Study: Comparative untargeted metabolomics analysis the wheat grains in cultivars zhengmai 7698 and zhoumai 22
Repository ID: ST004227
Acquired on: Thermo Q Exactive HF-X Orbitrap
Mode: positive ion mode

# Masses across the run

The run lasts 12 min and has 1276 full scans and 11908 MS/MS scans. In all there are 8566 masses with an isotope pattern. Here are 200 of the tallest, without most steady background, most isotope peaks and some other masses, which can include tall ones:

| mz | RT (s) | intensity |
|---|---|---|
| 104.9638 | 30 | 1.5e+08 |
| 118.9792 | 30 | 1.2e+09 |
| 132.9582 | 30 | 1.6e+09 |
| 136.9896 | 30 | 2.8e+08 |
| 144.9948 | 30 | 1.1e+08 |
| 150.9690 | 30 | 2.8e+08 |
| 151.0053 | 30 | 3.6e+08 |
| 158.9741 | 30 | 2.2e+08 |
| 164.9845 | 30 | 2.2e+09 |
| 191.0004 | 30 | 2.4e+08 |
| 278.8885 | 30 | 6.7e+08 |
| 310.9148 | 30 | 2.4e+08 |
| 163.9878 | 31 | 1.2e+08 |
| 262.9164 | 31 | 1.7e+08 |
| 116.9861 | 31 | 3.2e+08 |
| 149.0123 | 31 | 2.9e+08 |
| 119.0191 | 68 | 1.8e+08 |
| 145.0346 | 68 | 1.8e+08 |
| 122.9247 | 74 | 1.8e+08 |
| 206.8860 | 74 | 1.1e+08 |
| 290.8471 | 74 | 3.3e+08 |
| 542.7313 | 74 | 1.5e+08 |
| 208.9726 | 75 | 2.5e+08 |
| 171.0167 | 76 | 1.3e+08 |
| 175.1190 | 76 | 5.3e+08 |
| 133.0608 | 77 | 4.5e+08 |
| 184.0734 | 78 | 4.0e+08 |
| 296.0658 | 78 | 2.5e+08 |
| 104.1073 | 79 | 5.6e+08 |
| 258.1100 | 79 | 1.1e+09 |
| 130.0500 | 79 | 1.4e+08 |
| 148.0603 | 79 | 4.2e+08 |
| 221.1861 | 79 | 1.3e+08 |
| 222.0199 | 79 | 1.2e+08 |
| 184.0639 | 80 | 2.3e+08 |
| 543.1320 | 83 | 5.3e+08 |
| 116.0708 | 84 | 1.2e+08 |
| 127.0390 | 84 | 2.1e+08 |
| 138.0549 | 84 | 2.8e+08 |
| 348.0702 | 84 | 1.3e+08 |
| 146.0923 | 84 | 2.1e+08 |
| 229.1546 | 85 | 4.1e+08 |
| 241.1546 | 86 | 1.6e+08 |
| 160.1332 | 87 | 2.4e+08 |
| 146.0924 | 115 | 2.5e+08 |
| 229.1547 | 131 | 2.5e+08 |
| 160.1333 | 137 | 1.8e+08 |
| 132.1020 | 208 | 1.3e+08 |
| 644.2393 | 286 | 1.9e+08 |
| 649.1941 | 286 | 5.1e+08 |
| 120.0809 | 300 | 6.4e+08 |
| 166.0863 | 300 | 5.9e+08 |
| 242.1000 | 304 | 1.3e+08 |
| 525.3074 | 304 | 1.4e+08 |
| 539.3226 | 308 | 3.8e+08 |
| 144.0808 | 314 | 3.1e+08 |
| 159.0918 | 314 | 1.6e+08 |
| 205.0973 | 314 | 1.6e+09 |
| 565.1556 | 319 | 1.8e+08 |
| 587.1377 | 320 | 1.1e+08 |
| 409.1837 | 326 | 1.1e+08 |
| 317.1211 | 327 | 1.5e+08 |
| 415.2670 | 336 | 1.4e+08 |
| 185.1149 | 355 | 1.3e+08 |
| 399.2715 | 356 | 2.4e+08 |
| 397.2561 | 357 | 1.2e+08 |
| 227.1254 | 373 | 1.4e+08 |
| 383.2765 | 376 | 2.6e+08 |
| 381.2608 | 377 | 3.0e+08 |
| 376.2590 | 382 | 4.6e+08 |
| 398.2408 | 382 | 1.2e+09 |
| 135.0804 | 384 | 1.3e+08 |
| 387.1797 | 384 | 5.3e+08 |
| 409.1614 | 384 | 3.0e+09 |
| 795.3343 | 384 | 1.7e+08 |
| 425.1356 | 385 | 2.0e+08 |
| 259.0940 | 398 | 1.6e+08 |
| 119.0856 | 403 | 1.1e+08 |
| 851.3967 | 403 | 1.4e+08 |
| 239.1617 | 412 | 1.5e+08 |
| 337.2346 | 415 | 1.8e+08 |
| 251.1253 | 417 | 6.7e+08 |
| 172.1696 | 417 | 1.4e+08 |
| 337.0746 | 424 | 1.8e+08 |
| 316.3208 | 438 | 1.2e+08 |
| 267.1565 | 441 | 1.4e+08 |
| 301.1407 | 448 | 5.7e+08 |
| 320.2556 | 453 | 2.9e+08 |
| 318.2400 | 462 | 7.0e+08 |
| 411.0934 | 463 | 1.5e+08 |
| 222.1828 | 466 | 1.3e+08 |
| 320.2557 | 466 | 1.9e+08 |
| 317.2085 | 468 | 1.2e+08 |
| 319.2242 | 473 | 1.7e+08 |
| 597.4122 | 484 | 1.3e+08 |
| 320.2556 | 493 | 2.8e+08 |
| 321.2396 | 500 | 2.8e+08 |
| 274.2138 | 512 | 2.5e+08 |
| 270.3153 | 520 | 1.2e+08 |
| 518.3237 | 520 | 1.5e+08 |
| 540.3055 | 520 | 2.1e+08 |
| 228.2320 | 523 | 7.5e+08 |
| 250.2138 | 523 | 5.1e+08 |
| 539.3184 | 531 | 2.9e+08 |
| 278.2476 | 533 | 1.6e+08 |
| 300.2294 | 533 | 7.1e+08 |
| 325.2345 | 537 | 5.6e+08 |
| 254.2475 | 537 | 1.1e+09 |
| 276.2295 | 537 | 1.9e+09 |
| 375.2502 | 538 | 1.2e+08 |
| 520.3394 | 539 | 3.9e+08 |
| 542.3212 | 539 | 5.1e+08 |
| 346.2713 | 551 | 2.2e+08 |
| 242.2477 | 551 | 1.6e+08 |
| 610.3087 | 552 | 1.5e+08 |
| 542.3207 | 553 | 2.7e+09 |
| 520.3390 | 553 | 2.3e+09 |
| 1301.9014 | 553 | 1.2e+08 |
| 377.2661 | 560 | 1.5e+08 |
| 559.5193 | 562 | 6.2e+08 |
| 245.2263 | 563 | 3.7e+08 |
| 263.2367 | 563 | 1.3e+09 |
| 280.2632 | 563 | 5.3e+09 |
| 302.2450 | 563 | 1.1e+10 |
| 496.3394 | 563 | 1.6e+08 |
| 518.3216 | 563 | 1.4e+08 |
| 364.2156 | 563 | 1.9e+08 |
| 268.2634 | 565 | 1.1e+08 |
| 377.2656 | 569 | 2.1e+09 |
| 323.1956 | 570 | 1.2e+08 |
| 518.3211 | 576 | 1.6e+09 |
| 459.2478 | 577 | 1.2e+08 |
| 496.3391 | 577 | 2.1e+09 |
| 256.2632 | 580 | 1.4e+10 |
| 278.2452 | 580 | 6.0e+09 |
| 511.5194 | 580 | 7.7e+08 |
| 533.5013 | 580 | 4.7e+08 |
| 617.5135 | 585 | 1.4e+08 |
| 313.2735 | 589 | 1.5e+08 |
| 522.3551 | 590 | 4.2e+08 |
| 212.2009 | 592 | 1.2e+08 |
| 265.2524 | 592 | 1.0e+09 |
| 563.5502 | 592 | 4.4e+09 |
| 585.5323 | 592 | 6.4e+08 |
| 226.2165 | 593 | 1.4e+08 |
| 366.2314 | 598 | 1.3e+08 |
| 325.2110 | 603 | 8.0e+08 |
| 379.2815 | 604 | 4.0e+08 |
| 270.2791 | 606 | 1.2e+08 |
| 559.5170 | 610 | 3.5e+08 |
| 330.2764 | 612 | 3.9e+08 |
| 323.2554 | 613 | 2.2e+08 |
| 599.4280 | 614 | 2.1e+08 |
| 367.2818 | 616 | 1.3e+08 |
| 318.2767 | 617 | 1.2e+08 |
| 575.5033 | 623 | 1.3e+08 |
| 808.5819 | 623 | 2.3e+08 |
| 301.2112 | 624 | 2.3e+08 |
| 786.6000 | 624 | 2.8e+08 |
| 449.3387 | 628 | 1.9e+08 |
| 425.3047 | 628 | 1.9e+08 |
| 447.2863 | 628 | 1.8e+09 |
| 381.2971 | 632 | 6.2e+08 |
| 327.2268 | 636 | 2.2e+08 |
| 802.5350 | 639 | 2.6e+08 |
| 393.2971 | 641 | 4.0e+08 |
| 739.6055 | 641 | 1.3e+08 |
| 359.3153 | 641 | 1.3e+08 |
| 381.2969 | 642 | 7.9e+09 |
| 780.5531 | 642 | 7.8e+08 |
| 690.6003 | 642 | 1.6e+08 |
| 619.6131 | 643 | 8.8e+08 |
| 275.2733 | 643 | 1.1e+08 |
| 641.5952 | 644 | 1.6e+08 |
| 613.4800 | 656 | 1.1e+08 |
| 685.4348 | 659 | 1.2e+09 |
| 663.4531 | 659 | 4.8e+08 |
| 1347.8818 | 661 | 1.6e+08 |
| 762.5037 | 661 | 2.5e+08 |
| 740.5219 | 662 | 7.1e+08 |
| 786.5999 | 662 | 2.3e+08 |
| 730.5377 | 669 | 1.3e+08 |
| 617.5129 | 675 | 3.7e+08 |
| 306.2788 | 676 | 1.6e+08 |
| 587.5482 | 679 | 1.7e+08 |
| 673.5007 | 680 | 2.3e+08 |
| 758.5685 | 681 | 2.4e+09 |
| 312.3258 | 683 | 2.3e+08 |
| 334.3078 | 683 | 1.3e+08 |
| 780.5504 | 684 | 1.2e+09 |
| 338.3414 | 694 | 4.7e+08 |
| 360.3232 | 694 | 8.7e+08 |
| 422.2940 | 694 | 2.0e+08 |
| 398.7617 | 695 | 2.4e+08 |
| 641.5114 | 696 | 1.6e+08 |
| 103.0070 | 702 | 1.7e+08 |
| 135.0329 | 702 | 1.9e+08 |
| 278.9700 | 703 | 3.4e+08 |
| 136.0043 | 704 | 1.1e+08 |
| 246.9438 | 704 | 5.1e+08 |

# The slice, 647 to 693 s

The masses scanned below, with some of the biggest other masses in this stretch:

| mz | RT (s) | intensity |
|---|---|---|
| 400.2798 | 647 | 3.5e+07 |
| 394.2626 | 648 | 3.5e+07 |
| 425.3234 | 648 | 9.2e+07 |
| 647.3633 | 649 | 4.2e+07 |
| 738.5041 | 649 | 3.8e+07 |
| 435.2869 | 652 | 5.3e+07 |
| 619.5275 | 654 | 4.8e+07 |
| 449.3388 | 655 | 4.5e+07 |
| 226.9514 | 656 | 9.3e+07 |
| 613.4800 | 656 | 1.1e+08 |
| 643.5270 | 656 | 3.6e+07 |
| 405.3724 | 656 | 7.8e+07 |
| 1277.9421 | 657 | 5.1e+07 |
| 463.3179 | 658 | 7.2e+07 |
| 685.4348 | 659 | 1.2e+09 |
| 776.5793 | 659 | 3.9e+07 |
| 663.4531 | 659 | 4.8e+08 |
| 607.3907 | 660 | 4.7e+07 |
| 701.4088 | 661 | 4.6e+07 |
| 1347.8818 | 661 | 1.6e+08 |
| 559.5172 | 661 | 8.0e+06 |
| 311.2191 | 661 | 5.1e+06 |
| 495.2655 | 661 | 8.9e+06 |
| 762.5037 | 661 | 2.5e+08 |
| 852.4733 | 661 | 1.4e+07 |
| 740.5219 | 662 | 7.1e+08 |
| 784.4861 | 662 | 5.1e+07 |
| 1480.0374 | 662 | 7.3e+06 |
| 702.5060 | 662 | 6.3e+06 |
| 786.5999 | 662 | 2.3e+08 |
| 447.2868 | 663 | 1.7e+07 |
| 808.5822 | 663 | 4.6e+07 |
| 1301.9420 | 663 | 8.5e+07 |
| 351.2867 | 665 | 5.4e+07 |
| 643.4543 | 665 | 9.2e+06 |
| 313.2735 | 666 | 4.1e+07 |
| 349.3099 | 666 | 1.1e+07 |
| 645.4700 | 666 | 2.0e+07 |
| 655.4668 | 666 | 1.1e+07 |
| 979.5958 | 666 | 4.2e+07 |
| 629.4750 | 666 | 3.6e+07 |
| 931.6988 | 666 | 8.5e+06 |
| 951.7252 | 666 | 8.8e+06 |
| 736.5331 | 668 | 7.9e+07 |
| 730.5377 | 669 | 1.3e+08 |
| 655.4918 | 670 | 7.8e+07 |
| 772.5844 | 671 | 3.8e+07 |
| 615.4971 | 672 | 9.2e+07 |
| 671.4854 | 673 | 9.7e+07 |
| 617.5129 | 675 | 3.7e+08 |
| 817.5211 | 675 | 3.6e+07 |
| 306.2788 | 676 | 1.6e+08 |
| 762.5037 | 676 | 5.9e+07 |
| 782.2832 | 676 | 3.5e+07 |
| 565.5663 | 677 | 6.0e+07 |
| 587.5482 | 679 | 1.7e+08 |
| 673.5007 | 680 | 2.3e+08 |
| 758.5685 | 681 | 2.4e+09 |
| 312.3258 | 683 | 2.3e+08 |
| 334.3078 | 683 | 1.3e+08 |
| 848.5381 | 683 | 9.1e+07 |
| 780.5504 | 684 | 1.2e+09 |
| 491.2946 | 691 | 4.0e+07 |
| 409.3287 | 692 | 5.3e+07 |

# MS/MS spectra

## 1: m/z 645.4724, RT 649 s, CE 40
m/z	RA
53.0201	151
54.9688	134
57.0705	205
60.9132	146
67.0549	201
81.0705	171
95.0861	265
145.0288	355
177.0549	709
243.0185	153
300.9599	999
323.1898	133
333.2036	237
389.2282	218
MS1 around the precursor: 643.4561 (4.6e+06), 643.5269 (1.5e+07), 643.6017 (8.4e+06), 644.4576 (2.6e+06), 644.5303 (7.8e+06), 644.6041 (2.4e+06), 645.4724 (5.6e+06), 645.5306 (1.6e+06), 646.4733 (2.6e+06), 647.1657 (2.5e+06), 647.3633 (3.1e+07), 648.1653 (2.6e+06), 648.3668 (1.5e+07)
Tentative composition C37H66NaO7+. This scan alone may not settle the call.
Annotated peaks: 333.2036 = C18H30NaO4+; 177.0549 = C10H9O3+; 145.0288 = C9H5O2+; 95.0861 = C7H11+; 81.0705 = C6H9+; 67.0549 = C5H7+; 57.0705 = C4H9+

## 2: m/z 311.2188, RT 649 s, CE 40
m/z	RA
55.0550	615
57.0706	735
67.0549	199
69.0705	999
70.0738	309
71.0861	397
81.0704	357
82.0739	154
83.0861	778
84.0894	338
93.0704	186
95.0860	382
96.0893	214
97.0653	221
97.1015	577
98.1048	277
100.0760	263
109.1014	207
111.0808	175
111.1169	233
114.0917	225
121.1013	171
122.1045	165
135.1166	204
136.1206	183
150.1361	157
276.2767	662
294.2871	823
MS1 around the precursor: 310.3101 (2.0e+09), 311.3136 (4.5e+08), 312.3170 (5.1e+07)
Tentative composition C16H32NaO4+. The spectrum may be mixed.
Annotated peaks: 135.1166 = C10H15+; 121.1013 = C9H13+; 111.1169 = C8H15+; 111.0808 = C7H11O+; 109.1014 = C8H13+; 97.1015 = C7H13+; 97.0653 = C6H9O+; 95.0860 = C7H11+; 93.0704 = C7H9+; 83.0861 = C6H11+; 81.0704 = C6H9+; 71.0861 = C5H11+; 69.0705 = C5H9+; 67.0549 = C5H7+; 57.0706 = C4H9+; 55.0550 = C4H7+

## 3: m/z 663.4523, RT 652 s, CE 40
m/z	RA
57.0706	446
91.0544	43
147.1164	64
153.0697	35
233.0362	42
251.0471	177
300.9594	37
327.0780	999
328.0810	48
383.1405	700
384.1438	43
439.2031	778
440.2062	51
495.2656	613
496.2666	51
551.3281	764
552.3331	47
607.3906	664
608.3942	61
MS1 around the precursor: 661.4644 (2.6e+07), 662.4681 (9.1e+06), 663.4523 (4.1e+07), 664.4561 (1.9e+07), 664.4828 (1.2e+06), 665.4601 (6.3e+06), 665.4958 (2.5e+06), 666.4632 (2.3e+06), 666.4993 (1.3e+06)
[M+H]+ of C42H63O4P. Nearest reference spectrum Tris(2,4-di-tert-butylphenyl)phosphate, O(c1ccc(C(C)(C)C)cc1C(C)(C)C)P(=O)(Oc1ccc(C(C)(C)C)cc1C(C)(C)C)Oc1ccc(C(C)(C)C)cc1C(C)(C)C; the fit is partial, so an isomer is as likely.
Annotated peaks: 607.3906 = C38H56O4P+; 551.3281 = C34H48O4P+; 495.2656 = C30H40O4P+; 439.2031 = C26H32O4P+; 383.1405 = C22H24O4P+; 327.0780 = C18H16O4P+

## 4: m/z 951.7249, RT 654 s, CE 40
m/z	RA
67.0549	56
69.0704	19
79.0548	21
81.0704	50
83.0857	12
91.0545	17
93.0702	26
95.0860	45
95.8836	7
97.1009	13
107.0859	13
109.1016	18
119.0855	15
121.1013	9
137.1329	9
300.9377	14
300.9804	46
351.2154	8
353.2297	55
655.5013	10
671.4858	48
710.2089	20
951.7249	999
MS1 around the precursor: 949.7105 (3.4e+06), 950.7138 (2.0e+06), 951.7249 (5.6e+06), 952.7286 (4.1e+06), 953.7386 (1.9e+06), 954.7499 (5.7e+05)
Tentative composition C57H100NaO9+.
Annotated peaks: 951.7249 = C57H100NaO9+ precursor; 671.4858 = C39H68NaO7+; 353.2297 = C18H34NaO5+; 351.2154 = C18H32NaO5+; 137.1329 = C10H17+; 121.1013 = C9H13+; 119.0855 = C9H11+; 109.1016 = C8H13+; 107.0859 = C8H11+; 97.1009 = C7H13+; 95.0860 = C7H11+; 93.0702 = C7H9+; 91.0545 = C7H7+; 83.0857 = C6H11+; 81.0704 = C6H9+; 79.0548 = C6H7+; 69.0704 = C5H9+; 67.0549 = C5H7+

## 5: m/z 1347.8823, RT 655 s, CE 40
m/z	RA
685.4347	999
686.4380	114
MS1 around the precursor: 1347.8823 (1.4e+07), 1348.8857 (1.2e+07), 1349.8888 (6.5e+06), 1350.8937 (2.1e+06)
Comes out with scan 3, and together they fit one molecule, C42H63O4P, as [M+H]+ there and [2M+Na]+ here. So this ion is probably C84H126NaO8P2+.

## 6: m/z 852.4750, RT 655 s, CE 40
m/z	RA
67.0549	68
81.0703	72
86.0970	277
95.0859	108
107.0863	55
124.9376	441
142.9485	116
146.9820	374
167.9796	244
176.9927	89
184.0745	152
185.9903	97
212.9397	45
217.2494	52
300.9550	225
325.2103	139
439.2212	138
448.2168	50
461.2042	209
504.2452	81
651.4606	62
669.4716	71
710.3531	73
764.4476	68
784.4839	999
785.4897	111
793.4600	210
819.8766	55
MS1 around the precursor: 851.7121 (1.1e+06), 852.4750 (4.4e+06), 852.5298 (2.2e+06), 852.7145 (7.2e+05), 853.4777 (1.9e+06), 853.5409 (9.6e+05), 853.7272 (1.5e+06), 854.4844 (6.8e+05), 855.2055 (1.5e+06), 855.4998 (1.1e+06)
Low-mass fragments fit 107.0863 C8H11+, 95.0859 C7H11+, 86.0970 C5H12N+, 81.0703 C6H9+, 67.0549 C5H7+.

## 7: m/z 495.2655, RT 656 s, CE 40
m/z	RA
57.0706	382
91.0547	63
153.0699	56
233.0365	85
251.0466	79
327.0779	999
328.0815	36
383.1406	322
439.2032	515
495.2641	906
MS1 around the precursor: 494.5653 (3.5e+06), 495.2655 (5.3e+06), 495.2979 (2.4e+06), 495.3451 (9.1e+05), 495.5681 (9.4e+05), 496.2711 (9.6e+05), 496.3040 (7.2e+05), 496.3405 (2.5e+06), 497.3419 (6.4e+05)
Appears at about the same time as scan 3, which has this ion among its fragments, so it may be a piece broken off in the ion source. Going by this scan only: Level 2: Tris(tert-butylphenyl) phosphate | C30H39O4P | [M+H]+ | CC(C)(C)c1ccccc1OP(=O)(Oc1ccccc1C(C)(C)C)Oc1ccccc1C(C)(C)C.
Annotated peaks: 495.2641 = C30H40O4P+ precursor; 439.2032 = C26H32O4P+; 383.1406 = C22H24O4P+; 327.0779 = C18H16O4P+; 233.0365 = C12H10O3P+; 153.0699 = C12H9+; 57.0706 = C4H9+ (piece *C(C)(C)C)

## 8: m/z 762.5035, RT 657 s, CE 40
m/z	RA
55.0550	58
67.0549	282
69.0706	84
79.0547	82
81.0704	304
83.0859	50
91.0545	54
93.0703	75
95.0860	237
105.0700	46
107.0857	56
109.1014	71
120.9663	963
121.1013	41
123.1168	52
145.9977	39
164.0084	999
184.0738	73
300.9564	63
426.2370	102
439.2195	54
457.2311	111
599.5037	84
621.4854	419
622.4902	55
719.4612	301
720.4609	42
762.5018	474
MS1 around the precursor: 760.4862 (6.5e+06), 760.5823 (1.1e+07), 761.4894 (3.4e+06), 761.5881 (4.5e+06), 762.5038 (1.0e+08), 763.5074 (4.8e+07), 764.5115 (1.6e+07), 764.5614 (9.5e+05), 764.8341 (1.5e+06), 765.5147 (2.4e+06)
Tentative composition C41H74NNaO8P+. Another ion of the same compound would help confirm this.
Annotated peaks: 762.5018 = C41H74NNaO8P+ precursor; 720.4609 = C38H68NNaO8P+; 719.4612 = C39H69NaO8P+; 621.4854 = C39H66NaO4+; 164.0084 = C2H8NNaO4P+; 123.1168 = C9H15+; 121.1013 = C9H13+; 109.1014 = C8H13+; 107.0857 = C8H11+; 105.0700 = C8H9+; 95.0860 = C7H11+; 93.0703 = C7H9+; 91.0545 = C7H7+; 83.0859 = C6H11+; 81.0704 = C6H9+; 79.0547 = C6H7+; 69.0706 = C5H9+; 67.0549 = C5H7+; 55.0550 = C4H7+

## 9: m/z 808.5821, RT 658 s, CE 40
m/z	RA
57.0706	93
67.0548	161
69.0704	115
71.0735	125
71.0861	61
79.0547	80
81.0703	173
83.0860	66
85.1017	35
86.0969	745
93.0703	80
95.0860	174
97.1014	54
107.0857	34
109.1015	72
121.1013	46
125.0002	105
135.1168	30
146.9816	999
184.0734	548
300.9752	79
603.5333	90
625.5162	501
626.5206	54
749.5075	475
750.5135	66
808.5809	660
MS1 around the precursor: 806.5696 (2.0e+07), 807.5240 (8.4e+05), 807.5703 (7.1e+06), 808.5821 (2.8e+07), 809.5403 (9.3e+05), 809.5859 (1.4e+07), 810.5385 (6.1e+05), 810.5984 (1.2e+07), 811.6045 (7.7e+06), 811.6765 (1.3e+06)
Tentative composition C44H84NNaO8P+. Likely class: Glycerophospholipids.
Annotated peaks: 808.5809 = C44H84NNaO8P+ precursor; 603.5333 = C37H72NaO4+; 146.9816 = C2H5NaO4P+; 121.1013 = C9H13+; 109.1015 = C8H13+; 97.1014 = C7H13+; 95.0860 = C7H11+; 93.0703 = C7H9+; 86.0969 = C5H12N+; 83.0860 = C6H11+; 81.0703 = C6H9+; 79.0547 = C6H7+; 71.0861 = C5H11+; 69.0704 = C5H9+; 67.0548 = C5H7+; 57.0706 = C4H9+

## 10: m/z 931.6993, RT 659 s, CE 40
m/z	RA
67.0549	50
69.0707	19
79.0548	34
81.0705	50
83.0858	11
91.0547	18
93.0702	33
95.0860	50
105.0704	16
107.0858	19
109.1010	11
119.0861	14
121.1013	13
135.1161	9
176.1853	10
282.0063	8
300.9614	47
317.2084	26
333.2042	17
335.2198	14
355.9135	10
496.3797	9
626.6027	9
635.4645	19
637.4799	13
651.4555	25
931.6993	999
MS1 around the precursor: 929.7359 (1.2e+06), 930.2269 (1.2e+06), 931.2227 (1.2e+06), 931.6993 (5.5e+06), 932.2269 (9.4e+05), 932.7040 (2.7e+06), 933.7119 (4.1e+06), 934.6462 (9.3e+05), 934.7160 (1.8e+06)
Tentative composition C57H96NaO8+.
Annotated peaks: 931.6993 = C57H96NaO8+ precursor; 637.4799 = C39H66NaO5+; 635.4645 = C39H64NaO5+; 626.6027 = C43H78O2+•; 335.2198 = C18H32NaO4+; 333.2042 = C18H30NaO4+; 317.2084 = C18H30NaO3+; 121.1013 = C9H13+; 119.0861 = C9H11+; 109.1010 = C8H13+; 107.0858 = C8H11+; 105.0704 = C8H9+; 95.0860 = C7H11+; 93.0702 = C7H9+; 91.0547 = C7H7+; 83.0858 = C6H11+; 81.0705 = C6H9+; 79.0548 = C6H7+; 69.0707 = C5H9+; 67.0549 = C5H7+

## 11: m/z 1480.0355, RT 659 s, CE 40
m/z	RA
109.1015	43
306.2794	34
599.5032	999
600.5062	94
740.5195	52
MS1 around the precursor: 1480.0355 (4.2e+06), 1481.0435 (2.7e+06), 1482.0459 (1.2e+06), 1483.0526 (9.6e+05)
Ion formula C82H149N2O16P2+; adduct and structure open. Another ion of the same compound would help confirm this. Some main peaks are unassigned, so the spectrum may be mixed.

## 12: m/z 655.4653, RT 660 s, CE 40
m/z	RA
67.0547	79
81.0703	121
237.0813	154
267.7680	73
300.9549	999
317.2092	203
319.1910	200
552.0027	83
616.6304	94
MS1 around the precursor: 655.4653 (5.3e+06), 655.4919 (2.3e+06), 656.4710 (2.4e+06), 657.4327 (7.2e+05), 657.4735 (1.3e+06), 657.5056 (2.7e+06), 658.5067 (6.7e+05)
Low-mass fragments fit 81.0703 C6H9+, 67.0547 C5H7+.

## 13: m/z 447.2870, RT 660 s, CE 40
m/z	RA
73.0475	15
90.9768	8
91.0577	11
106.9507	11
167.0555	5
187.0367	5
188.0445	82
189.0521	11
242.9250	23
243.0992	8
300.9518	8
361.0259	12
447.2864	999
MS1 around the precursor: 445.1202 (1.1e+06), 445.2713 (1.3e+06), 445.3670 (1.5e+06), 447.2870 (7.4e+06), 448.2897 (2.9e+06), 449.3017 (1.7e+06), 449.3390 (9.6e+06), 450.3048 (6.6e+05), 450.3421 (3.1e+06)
Tentative composition C28H40NaO3+.
Annotated peaks: 447.2864 = C28H40NaO3+ precursor; 243.0992 = C13H16NaO3+; 189.0521 = C9H10NaO3+; 188.0445 = C9H9NaO3+•; 187.0367 = C9H8NaO3+

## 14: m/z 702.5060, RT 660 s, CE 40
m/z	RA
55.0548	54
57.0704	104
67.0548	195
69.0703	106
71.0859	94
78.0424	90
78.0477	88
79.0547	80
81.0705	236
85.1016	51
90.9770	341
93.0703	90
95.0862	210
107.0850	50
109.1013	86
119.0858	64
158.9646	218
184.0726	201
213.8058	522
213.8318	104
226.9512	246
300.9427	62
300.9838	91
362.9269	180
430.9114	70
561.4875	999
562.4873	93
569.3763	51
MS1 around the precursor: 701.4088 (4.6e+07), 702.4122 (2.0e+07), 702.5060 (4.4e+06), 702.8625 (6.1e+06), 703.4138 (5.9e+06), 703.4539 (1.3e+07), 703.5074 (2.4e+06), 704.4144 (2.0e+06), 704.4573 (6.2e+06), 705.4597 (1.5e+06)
Ion formula C38H73NO8P+; adduct and structure open. Likely class: Glycerophospholipids.
Annotated peaks: 562.4873 = C35H64NO4+; 561.4875 = C36H65O4+; 119.0858 = C9H11+; 109.1013 = C8H13+; 107.0850 = C8H11+; 95.0862 = C7H11+; 93.0703 = C7H9+; 85.1016 = C6H13+; 81.0705 = C6H9+; 79.0547 = C6H7+; 71.0859 = C5H11+; 69.0703 = C5H9+; 67.0548 = C5H7+; 57.0704 = C4H9+; 55.0548 = C4H7+

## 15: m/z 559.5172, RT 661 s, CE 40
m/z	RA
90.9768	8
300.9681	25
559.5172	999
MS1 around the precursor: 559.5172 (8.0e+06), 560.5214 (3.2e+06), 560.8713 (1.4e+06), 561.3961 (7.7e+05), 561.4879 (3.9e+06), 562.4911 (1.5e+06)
Reads as inorganic or metal-containing ion. This scan alone may not settle the call.

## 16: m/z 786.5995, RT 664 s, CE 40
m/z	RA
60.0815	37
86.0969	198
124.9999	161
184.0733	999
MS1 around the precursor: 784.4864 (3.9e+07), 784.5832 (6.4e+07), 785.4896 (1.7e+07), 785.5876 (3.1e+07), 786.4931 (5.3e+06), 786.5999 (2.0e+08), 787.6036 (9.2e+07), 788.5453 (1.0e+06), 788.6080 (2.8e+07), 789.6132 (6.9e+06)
Level 3: PC 36:2 | C44H84NO8P | [M+H]+.
Annotated peaks: 184.0733 = C5H15NO4P+; 124.9999 = C2H6O4P+; 86.0969 = C5H12N+

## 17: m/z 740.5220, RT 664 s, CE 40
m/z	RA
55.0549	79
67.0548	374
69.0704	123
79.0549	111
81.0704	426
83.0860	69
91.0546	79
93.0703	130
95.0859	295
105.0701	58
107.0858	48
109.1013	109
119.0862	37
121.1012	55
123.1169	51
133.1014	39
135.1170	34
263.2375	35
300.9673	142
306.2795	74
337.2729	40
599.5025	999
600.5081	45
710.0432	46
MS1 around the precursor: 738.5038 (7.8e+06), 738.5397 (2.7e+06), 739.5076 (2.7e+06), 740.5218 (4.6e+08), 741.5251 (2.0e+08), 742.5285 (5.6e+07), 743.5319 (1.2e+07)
Comes out with scan 8, and together they fit one molecule, C41H74NO8P, as [M+Na]+ there and [M+H]+ here. [M+H]+ of PE 36:4, C41H74NO8P (rule-based lipid annotation).
Annotated peaks: 599.5025 = C39H67O4+; 306.2795 = C20H36NO+; 123.1169 = C9H15+; 121.1012 = C9H13+; 109.1013 = C8H13+; 107.0858 = C8H11+; 105.0701 = C8H9+; 95.0859 = C7H11+; 93.0703 = C7H9+; 91.0546 = C7H7+; 83.0860 = C6H11+; 81.0704 = C6H9+; 79.0549 = C6H7+; 69.0704 = C5H9+; 67.0548 = C5H7+; 55.0549 = C4H7+

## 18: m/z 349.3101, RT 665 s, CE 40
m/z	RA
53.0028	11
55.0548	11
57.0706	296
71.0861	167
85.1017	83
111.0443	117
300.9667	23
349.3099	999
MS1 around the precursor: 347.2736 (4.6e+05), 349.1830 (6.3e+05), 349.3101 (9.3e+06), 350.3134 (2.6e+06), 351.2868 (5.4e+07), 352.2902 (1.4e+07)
Ion formula C23H41O2+; adduct and structure open.
Annotated peaks: 349.3099 = C23H41O2+ precursor; 111.0443 = C6H7O2+; 85.1017 = C6H13+; 71.0861 = C5H11+; 57.0706 = C4H9+

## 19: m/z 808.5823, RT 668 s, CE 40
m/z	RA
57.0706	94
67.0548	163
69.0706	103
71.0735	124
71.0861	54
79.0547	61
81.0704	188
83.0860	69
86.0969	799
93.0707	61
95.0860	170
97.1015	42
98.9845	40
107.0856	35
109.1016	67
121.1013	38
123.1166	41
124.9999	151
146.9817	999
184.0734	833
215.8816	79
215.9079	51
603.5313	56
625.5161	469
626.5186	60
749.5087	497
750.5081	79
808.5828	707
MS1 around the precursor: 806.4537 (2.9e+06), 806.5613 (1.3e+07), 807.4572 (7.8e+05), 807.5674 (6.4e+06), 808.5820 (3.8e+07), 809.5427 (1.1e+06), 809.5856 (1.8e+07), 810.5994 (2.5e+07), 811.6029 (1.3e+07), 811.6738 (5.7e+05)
Elutes with scan 16, and together they fit one molecule, C44H84NO8P, as [M+H]+ there and [M+Na]+ here. The ion is then C44H84NNaO8P+.
Annotated peaks: 808.5828 = C44H84NNaO8P+ precursor; 750.5081 = C40H74NNaO8P+; 749.5087 = C41H75NaO8P+; 603.5313 = C37H72NaO4+; 146.9817 = C2H5NaO4P+; 123.1166 = C9H15+; 109.1016 = C8H13+; 97.1015 = C7H13+; 95.0860 = C7H11+; 93.0707 = C7H9+; 86.0969 = C5H12N+; 83.0860 = C6H11+; 81.0704 = C6H9+; 79.0547 = C6H7+; 71.0861 = C5H11+; 69.0706 = C5H9+; 67.0548 = C5H7+; 57.0706 = C4H9+

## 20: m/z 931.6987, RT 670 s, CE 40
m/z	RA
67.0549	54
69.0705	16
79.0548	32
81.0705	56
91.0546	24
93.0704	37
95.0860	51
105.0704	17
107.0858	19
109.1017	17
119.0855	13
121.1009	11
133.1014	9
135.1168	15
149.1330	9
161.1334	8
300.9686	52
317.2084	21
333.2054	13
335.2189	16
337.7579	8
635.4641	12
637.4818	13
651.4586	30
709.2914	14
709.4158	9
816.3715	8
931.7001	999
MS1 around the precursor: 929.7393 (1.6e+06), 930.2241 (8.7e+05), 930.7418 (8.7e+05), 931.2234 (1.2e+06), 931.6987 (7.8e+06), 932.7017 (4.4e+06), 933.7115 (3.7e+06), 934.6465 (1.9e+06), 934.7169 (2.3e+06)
Tentative composition C57H96NaO8+.
Annotated peaks: 931.7001 = C57H96NaO8+ precursor; 651.4586 = C39H64NaO6+; 635.4641 = C39H64NaO5+; 335.2189 = C18H32NaO4+; 317.2084 = C18H30NaO3+; 161.1334 = C12H17+; 149.1330 = C11H17+; 135.1168 = C10H15+; 133.1014 = C10H13+; 121.1009 = C9H13+; 119.0855 = C9H11+; 109.1017 = C8H13+; 107.0858 = C8H11+; 105.0704 = C8H9+; 95.0860 = C7H11+; 93.0704 = C7H9+; 91.0546 = C7H7+; 81.0705 = C6H9+; 79.0548 = C6H7+; 69.0705 = C5H9+; 67.0549 = C5H7+

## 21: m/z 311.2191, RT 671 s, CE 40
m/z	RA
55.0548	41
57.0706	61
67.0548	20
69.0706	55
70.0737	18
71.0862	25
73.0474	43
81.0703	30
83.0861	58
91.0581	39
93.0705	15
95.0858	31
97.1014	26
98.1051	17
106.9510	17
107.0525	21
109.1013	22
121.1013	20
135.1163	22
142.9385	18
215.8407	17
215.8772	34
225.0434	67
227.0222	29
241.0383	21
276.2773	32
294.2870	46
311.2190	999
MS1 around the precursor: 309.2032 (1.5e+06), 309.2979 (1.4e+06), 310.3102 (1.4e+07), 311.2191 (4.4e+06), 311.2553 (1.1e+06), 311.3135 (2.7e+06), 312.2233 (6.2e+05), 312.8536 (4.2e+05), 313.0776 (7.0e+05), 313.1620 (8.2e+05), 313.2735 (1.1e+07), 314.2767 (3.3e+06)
Tentative composition C16H32NaO4+. This scan alone may not settle the call.

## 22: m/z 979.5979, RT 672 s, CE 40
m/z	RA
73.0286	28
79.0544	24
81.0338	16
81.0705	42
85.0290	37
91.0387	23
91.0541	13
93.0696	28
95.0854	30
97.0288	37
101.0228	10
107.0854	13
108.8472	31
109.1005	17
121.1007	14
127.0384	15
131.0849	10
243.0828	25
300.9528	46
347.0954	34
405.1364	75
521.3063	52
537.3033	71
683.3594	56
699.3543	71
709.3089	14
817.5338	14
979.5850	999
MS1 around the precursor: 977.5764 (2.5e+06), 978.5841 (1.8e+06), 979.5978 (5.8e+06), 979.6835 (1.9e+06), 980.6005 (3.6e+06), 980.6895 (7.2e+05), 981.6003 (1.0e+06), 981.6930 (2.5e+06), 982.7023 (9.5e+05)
Low-mass fragments fit 121.1007 C9H13+, 107.0854 C8H11+, 97.0288 C5H5O2+, 95.0854 C7H11+, 93.0696 C7H9+, 91.0541 C7H7+, 91.0387 C3H7O3+, 85.0290 C4H5O2+, 81.0705 C6H9+, 81.0338 C5H5O+, 79.0544 C6H7+, 73.0286 C3H5O2+.

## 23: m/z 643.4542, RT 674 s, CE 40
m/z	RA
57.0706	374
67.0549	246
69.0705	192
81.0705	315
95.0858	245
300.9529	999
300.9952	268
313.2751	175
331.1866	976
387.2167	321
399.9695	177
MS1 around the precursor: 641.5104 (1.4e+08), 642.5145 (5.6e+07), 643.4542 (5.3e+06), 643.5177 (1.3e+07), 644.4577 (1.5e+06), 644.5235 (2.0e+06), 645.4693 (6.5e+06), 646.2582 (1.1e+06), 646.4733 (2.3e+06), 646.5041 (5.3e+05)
Low-mass fragments fit 95.0858 C7H11+, 81.0705 C6H9+, 69.0705 C5H9+, 67.0549 C5H7+, 57.0706 C4H9+. The spectrum may be mixed.

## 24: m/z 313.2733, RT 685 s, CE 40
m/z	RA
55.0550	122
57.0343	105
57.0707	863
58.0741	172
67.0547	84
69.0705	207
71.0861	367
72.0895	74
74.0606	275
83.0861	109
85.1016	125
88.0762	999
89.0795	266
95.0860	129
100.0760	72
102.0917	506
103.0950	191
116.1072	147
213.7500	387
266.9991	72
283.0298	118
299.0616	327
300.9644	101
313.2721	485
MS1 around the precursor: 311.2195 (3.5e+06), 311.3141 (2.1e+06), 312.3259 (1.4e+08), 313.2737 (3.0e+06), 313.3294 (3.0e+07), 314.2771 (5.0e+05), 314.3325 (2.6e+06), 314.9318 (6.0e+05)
Ion formula C19H37O3+; adduct and structure open. May be an in-source fragment. The spectrum may be mixed.

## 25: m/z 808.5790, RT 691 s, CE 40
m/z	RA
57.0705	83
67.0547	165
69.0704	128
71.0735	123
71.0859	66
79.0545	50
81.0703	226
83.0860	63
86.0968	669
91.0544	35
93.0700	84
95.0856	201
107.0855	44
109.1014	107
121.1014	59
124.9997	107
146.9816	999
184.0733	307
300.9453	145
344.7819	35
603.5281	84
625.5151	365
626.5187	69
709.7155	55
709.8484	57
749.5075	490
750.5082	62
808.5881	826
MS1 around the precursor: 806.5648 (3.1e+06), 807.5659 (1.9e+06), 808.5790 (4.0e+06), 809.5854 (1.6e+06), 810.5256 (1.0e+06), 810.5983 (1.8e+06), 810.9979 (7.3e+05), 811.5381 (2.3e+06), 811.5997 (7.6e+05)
This mass peaks at the same time as that of scan 16, and together they fit one molecule, C44H84NO8P, as [M+H]+ there and [M+Na]+ here. So this ion is probably C44H84NNaO8P+.
Annotated peaks: 808.5881 = C44H84NNaO8P+ precursor; 146.9816 = C2H5NaO4P+; 121.1014 = C9H13+; 109.1014 = C8H13+; 107.0855 = C8H11+; 95.0856 = C7H11+; 93.0700 = C7H9+; 86.0968 = C5H12N+; 83.0860 = C6H11+; 81.0703 = C6H9+; 79.0545 = C6H7+; 71.0859 = C5H11+; 69.0704 = C5H9+; 67.0547 = C5H7+; 57.0705 = C4H9+

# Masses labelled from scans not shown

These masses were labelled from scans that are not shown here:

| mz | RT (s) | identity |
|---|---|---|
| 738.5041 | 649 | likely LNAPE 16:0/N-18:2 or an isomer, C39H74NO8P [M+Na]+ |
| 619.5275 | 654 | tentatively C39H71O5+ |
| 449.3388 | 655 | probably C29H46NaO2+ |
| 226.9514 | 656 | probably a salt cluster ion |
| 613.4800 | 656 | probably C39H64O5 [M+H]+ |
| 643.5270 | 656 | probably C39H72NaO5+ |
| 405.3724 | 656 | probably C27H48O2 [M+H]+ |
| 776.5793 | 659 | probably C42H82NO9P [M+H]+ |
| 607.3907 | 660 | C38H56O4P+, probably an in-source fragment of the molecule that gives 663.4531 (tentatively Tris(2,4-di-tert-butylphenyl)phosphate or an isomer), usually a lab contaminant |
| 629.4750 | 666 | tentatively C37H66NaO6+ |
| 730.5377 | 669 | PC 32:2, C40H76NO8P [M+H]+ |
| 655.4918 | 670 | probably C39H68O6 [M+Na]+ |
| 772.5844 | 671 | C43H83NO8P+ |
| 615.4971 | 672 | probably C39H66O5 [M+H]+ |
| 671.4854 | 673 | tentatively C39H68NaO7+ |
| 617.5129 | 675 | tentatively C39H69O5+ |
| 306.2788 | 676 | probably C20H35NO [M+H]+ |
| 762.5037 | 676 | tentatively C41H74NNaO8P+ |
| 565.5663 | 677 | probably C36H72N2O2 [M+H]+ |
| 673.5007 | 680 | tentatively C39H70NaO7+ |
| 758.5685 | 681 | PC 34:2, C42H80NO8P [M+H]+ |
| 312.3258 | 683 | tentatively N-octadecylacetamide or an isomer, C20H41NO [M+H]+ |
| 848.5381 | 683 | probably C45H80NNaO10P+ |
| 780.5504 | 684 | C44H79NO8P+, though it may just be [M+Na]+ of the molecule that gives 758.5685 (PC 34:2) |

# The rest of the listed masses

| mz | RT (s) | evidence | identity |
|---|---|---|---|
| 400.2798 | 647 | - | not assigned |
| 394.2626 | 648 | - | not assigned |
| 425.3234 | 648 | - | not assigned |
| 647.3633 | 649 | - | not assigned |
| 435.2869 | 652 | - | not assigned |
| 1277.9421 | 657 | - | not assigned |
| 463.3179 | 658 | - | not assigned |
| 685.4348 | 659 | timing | probably [M+Na]+ of the molecule that gives 663.4531 (tentatively Tris(2,4-di-tert-butylphenyl)phosphate or an isomer), usually a lab contaminant |
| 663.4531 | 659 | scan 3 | tentatively Tris(2,4-di-tert-butylphenyl)phosphate or an isomer, C42H63O4P [M+H]+, usually a lab contaminant |
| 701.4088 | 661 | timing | probably [M+K]+ of the molecule that gives 663.4531 (tentatively Tris(2,4-di-tert-butylphenyl)phosphate or an isomer), usually a lab contaminant |
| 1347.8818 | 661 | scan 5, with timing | probably [2M+Na]+ of the molecule that gives 663.4531 (tentatively Tris(2,4-di-tert-butylphenyl)phosphate or an isomer), usually a lab contaminant |
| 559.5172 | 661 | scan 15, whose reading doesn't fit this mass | not assigned |
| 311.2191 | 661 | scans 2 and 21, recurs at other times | tentatively C16H32NaO4+ (the spectrum may be mixed) (perhaps background, or a peak's tail) |
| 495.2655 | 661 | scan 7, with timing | putatively Tris(tert-butylphenyl) phosphate, C30H39O4P [M+H]+, usually a lab contaminant, though it may just be an in-source fragment of the molecule that gives 663.4531 (tentatively Tris(2,4-di-tert-butylphenyl)phosphate or an isomer), usually a lab contaminant |
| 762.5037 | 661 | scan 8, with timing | probably [M+Na]+ of the molecule that gives 740.5219 (PE 36:4) |
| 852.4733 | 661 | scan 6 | not assigned |
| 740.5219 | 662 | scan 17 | PE 36:4, C41H74NO8P [M+H]+ |
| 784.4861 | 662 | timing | probably [M+2Na-H]+ of the molecule that gives 740.5219 (PE 36:4) |
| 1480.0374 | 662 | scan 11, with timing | probably [2M+H]+ of the molecule that gives 740.5219 (PE 36:4) |
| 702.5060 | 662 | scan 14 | C38H73NO8P+ |
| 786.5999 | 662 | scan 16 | PC 36:2, C44H84NO8P [M+H]+ |
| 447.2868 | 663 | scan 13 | tentatively C28H40NaO3+ |
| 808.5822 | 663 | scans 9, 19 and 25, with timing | probably [M+Na]+ of the molecule that gives 786.5999 (PC 36:2) |
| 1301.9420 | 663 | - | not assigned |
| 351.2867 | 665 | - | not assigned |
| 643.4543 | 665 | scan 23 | not assigned |
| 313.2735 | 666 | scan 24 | probably C19H37O3+ (the spectrum may be mixed) |
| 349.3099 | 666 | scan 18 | C23H41O2+ |
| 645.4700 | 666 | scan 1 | tentatively C37H66NaO7+ |
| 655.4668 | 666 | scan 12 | not assigned |
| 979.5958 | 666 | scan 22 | not assigned |
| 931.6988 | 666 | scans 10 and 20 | tentatively C57H96NaO8+ |
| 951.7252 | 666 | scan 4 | tentatively C57H100NaO9+ |
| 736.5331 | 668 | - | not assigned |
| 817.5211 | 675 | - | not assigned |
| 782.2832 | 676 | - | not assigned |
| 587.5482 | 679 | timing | probably [M+Na]+ of the molecule that gives 565.5663 (C36H72N2O2) |
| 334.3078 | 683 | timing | probably [M+Na]+ of the molecule that gives 312.3258 (tentatively N-octadecylacetamide or an isomer) |
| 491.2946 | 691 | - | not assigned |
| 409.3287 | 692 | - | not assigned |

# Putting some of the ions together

- At 659 s, 5 masses probably come from one molecule, tentatively Tris(2,4-di-tert-butylphenyl)phosphate or an isomer (C42H63O4P), usually a lab contaminant: 663.4531 [M+H]+, 685.4348 [M+Na]+, 701.4088 [M+K]+, 1347.8818 [2M+Na]+ and 607.3907 fragment.
- At 662 s, 4 masses probably come from one molecule, PE 36:4 (C41H74NO8P): 740.5219 [M+H]+, 762.5037 [M+Na]+, 784.4861 [M+2Na-H]+ and 1480.0374 [2M+H]+.
- At 662 s, 2 masses probably come from one molecule, PC 36:2 (C44H84NO8P): 786.5999 [M+H]+ and 808.5822 [M+Na]+.
- At 677 s, 2 masses probably come from one molecule, C36H72N2O2: 565.5663 [M+H]+ and 587.5482 [M+Na]+.
- At 683 s, 2 masses probably come from one molecule, tentatively N-octadecylacetamide or an isomer (C20H41NO): 312.3258 [M+H]+ and 334.3078 [M+Na]+.